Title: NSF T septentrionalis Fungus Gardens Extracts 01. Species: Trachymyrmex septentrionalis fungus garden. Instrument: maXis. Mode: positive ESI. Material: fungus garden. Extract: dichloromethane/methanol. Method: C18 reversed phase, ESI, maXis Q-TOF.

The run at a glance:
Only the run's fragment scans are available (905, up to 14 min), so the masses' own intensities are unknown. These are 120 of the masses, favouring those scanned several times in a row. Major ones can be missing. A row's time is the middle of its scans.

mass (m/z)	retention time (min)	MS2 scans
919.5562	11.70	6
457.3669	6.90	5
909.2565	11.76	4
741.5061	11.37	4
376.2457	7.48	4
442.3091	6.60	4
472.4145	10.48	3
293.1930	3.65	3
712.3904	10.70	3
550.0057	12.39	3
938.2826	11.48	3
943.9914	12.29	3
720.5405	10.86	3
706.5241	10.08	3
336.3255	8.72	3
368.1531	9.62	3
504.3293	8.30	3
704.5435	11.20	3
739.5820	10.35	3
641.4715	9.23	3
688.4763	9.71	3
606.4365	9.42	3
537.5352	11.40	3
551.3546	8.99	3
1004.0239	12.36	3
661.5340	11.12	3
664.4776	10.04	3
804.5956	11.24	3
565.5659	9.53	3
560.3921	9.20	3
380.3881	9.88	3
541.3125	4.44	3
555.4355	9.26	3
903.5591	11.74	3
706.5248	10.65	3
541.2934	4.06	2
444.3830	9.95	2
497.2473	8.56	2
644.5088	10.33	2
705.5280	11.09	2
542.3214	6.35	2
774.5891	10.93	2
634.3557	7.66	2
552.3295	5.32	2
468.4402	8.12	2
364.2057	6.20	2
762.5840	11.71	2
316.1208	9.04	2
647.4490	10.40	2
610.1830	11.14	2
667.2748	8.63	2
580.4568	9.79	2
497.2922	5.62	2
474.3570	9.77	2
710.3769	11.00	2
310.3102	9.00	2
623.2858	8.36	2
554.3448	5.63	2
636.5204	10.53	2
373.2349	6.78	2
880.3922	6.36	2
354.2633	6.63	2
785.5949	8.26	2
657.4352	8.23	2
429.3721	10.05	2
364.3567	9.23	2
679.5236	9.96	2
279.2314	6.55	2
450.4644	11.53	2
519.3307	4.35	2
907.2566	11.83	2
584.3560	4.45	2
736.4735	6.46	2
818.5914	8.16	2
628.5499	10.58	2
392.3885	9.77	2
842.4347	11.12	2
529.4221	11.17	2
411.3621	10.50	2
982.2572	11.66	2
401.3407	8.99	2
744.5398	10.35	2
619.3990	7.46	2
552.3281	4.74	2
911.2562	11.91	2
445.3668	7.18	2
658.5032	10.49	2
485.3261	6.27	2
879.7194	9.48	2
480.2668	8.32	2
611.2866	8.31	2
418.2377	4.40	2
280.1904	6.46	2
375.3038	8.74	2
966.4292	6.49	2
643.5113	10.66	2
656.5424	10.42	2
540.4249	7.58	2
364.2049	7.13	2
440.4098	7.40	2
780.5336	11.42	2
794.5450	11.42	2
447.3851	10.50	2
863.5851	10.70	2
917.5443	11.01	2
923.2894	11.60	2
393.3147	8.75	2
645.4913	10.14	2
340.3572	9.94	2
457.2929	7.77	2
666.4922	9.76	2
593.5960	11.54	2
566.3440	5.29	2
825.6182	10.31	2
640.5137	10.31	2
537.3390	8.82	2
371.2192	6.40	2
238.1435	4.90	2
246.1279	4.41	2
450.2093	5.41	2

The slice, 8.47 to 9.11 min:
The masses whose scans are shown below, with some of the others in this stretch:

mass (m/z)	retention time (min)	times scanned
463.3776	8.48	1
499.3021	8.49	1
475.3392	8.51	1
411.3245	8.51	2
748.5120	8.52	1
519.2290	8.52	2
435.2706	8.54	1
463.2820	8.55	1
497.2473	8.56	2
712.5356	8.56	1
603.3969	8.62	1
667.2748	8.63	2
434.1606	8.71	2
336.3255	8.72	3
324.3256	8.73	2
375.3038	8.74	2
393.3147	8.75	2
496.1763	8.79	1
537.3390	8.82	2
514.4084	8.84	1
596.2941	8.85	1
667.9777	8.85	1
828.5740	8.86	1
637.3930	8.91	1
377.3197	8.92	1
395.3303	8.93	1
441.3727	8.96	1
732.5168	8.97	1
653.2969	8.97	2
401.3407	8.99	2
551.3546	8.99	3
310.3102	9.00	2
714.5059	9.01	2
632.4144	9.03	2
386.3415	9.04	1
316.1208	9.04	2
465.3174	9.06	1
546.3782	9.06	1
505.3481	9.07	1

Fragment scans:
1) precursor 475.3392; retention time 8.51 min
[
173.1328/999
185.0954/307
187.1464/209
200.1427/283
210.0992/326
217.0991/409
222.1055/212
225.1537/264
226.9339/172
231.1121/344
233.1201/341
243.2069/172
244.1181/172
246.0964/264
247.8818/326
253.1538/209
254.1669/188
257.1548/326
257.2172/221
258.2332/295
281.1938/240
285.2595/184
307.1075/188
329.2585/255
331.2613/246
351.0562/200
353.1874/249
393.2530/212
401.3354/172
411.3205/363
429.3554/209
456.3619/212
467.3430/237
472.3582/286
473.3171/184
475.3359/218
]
Tentative composition C29H47O5+. This scan alone may not settle the call. Some main peaks are unassigned, so the spectrum may be mixed.

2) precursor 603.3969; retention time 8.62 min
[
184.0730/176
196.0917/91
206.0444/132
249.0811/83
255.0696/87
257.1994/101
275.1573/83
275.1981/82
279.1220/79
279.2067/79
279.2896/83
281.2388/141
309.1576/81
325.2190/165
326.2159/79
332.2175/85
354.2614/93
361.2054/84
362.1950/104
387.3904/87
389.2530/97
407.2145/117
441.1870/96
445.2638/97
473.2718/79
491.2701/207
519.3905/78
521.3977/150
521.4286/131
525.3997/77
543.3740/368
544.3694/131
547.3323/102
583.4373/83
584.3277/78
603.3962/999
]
Mass differences fit C4H8 to 547.3323, C2H4O2 to 543.3740, C12H20O10 to 279.2896.

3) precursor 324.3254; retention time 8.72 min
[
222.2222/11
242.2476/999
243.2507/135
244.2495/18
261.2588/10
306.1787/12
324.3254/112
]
Likely formula C21H41NO ([M+H]+, ion C21H42NO+). Estimated probability 0.96.
Ranked candidates for C21H41NO [M+H]+:
CCCCCCCCCCCCCCC(=O)NC1CCCCC1 (in silico): 10%
none of these: 90%
Peaks:
242.2476 C15H32NO+ (C6H10 lost)
324.3254 precursor

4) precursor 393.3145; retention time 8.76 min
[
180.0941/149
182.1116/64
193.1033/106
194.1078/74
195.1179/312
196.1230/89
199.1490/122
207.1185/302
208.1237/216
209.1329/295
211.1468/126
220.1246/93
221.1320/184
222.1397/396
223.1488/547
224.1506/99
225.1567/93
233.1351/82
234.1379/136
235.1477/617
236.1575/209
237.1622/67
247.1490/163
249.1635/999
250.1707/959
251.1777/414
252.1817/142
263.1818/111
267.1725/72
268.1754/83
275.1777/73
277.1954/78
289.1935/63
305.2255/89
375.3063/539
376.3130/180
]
Tentative composition C28H41O+. Estimated probability 0.86.
Peaks:
180.0941 C14H12+•
208.1237 C16H16+•
209.1329 C16H17+
221.1320 C17H17+
222.1397 C17H18+•
223.1488 C17H19+
235.1477 C18H19+
249.1635 C19H21+
250.1707 C19H22+•
277.1954 C21H25+
305.2255 C23H29+ (C5H12O lost)
376.3130 C28H40+•

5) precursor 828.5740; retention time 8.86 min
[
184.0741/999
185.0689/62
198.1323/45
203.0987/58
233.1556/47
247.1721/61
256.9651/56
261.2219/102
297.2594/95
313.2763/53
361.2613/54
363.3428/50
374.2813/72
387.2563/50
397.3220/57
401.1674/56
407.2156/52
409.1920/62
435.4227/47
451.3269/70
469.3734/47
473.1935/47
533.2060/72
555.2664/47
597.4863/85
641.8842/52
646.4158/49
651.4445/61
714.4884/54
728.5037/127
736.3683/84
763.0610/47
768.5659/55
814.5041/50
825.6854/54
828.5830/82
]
Tentative composition C45H83NO10P+. Estimated probability 0.66. Class: Glycerophospholipids.
Peaks:
184.0741 C5H15NO4P+
261.2219 C18H29O+
374.2813 C20H41NO3P+
409.1920 C25H30O3P+
473.1935 C22H34O9P+
714.4884 C42H69NO6P+
728.5037 C43H71NO6P+

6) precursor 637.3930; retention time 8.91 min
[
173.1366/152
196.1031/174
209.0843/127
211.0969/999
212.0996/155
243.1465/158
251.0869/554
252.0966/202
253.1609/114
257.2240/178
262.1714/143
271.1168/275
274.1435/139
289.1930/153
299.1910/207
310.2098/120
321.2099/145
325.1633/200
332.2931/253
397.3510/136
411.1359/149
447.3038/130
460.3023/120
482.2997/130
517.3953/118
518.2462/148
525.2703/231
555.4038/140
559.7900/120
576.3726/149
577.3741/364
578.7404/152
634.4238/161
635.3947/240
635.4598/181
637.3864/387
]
Tentative composition C35H57O10+. This scan alone may not settle the call.

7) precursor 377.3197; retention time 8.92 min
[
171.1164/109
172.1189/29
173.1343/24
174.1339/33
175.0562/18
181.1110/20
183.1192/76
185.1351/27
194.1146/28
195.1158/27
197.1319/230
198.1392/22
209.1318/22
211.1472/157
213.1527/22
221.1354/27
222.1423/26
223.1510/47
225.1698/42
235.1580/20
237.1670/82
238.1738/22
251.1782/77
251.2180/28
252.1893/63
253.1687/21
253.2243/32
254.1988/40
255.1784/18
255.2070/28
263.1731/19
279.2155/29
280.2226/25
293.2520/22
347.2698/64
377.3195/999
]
Tentative composition C28H41+.

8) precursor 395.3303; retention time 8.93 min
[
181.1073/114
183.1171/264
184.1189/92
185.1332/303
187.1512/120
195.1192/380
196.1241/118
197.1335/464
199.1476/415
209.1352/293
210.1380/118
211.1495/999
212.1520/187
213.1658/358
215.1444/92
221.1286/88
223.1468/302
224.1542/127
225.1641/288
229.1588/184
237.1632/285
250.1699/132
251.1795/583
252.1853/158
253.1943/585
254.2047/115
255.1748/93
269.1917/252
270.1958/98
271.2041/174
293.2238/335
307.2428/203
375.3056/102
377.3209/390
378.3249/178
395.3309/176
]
Composition C28H43O+; not identified further. This scan alone may not settle the call.

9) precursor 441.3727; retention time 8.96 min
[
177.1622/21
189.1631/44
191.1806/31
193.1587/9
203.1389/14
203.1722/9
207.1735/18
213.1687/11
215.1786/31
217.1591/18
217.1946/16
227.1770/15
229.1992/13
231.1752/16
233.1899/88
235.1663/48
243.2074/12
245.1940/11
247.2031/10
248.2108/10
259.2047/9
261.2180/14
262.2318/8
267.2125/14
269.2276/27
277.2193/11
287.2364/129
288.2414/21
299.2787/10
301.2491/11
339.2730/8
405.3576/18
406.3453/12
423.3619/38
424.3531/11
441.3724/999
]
Likely formula C30H48O2 ([M+H]+, ion C30H49O2+). Estimated probability 0.96.
Ranked candidates for C30H48O2 [M+H]+:
11-oxo-beta-amyrin, CC1(C)CCC2(C)CCC3(C)C(=CC(=O)C4C5(C)CCC(O)C(C)(C)C5CCC43C)C2C1: 16%
11-oxo-alpha-amyrin, CC1CCC2(C)CCC3(C)C(=CC(=O)C4C5(C)CCC(O)C(C)(C)C5CCC43C)C2C1C: 8%
none of these: 76%
Peaks:
189.1631 C14H21+
193.1587 C13H21O+
207.1735 C14H23O+
215.1786 C16H23+
217.1591 C15H21O+
217.1946 C16H25+
231.1752 C16H23O+
233.1899 C16H25O+
259.2047 C18H27O+
287.2364 C20H31O+
423.3619 C30H47O+ (H2O lost)
441.3724 precursor

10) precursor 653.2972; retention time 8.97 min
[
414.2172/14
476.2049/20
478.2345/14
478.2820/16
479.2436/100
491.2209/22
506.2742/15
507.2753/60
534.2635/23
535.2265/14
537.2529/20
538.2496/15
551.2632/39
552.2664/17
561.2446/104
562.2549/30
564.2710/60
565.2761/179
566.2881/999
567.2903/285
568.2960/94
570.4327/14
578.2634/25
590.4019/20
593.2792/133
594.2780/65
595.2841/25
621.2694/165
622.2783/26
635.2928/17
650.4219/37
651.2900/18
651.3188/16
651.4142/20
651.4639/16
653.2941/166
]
Likely formula C37H40N4O7 ([M+H]+, ion C37H41N4O7+). Estimated probability 0.95.
Ranked candidates for C37H40N4O7 [M+H]+:
C=Cc1c(C)c2cc3nc(c4c5nc(cc6[nH]c(cc1[nH]2)c(C)c6CC)C(C)=C5C(=O)OC4(OC)C(=O)OC)C(CCC(=O)OC)C3C: 15%
C=Cc1c(C)c2cc3nc(c(C(=O)C(=O)OC)c4nc(cc5[nH]c(cc1[nH]2)c(C)c5CC)C(C)=C4C(=O)OC)C(CCC(=O)OC)C3C (in silico): 5%
none of these: 80%
Peaks:
561.2446 C31H35N3O7+•
564.2710 C31H38N3O7+ (C6H3N lost)
621.2694 C36H37N4O6+ (CH4O lost)
653.2941 precursor

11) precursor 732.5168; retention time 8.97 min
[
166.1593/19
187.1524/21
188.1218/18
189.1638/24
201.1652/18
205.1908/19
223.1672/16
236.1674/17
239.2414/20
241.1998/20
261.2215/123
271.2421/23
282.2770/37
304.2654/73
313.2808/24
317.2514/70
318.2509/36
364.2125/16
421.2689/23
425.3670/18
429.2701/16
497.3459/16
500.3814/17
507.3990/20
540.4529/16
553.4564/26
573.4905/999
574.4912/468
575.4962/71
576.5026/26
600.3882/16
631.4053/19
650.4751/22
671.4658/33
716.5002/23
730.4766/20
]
Tentative composition C39H75NO9P+. This scan alone may not settle the call.

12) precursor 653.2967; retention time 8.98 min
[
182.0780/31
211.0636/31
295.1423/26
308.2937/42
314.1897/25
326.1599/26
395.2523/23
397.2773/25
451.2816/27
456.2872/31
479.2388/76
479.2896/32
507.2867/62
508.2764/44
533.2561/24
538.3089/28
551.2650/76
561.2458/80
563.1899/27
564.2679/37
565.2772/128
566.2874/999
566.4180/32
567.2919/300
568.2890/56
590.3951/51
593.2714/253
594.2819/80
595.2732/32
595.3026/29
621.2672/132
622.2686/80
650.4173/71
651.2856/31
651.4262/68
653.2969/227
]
Likely formula C37H40N4O7 ([M+H]+, ion C37H41N4O7+).

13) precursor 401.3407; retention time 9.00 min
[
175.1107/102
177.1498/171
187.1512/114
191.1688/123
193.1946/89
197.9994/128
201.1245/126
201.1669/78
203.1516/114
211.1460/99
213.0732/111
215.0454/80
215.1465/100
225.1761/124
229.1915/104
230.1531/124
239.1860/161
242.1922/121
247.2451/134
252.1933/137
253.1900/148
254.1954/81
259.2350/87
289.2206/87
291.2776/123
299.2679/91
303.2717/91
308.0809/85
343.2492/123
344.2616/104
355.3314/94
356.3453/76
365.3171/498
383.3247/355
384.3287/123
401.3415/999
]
Likely formula C27H44O2 ([M+H]+, ion C27H45O2+).

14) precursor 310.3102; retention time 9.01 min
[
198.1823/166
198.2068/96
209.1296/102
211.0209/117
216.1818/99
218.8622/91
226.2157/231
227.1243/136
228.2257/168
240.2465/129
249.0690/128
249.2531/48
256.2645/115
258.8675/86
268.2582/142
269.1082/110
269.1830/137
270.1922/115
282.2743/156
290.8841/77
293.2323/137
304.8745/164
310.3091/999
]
Tentative composition C20H40NO+. Some main peaks are unassigned, so the spectrum may be mixed.

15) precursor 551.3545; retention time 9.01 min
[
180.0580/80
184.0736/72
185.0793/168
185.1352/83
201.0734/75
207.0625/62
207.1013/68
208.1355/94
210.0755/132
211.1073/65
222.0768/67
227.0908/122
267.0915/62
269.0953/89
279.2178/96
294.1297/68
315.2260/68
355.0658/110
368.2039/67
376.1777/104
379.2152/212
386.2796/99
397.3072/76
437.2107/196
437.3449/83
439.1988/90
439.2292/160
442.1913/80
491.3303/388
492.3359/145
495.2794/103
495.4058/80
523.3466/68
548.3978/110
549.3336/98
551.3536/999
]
Tentative composition C29H52NaO8+. This scan alone may not settle the call.

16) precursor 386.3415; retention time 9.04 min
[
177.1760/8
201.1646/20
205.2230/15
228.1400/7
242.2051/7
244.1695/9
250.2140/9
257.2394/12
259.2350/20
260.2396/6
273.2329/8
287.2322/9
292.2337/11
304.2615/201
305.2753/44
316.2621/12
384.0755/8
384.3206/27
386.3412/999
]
Tentative composition C26H44NO+. This scan alone may not settle the call.

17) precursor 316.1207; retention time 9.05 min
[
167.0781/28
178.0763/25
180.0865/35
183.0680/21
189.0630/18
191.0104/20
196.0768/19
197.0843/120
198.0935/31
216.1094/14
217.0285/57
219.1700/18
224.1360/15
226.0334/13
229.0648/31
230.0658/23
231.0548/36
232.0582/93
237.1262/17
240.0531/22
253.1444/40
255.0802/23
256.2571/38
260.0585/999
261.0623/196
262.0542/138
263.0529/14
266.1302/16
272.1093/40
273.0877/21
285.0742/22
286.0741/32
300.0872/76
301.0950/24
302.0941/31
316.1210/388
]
Likely Bumetrizole, Cc1cc(-n2nc3ccc(Cl)cc3n2)c(O)c(C(C)(C)C)c1 (C17H18ClN3O, [M+H]+). Estimated probability 0.83.
Ranked candidates for C17H18ClN3O [M+H]+:
Bumetrizole, Cc1cc(-n2nc3ccc(Cl)cc3n2)c(O)c(C(C)(C)C)c1: 83%
none of these: 17%
Peaks:
197.0843 C10H14ClN2+
260.0585 C13H11ClN3O+ from *c1cc(C)cc(-n2nc3ccc(Cl)cc3n2)c1O
316.1210 precursor

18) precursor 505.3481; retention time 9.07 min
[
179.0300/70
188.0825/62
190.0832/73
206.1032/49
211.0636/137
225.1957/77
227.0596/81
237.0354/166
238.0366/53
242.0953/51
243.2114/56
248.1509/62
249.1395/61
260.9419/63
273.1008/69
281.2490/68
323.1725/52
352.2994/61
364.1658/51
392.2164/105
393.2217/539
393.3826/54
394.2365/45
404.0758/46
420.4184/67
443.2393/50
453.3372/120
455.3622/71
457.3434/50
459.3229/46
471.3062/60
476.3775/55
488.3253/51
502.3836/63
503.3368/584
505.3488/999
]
Tentative composition C28H50NaO6+. This scan alone may not settle the call.

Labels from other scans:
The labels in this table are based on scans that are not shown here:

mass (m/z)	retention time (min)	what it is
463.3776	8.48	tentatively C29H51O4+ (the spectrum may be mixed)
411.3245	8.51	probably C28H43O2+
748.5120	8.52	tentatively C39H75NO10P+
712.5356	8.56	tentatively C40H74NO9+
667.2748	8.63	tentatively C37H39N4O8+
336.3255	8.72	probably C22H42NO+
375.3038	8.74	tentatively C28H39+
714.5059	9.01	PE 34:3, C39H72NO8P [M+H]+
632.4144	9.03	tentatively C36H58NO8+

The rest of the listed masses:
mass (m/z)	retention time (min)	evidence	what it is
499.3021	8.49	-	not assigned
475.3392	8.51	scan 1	tentatively C29H47O5+ (the spectrum may be mixed)
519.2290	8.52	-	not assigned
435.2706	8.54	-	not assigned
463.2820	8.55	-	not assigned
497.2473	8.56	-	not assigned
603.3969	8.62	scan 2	not assigned
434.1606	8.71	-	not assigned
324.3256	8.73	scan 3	probably C21H41NO [M+H]+
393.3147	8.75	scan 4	tentatively C28H41O+
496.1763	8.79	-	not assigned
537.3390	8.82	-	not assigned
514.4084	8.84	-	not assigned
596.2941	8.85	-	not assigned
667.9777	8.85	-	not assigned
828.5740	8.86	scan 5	tentatively C45H83NO10P+
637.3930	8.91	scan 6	tentatively C35H57O10+
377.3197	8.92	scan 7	tentatively C28H41+
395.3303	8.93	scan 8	probably C28H43O+
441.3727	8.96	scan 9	probably C30H48O2 [M+H]+
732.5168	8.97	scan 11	tentatively C39H75NO9P+
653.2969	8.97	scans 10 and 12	probably C37H40N4O7 [M+H]+
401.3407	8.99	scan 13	probably C27H44O2 [M+H]+
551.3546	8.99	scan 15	tentatively C29H52NaO8+
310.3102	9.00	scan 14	tentatively C20H40NO+ (the spectrum may be mixed)
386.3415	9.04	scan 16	tentatively C26H44NO+
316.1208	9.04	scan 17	likely Bumetrizole, C17H18ClN3O [M+H]+, usually a lab contaminant
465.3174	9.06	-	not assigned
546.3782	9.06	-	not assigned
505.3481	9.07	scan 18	tentatively C28H50NaO6+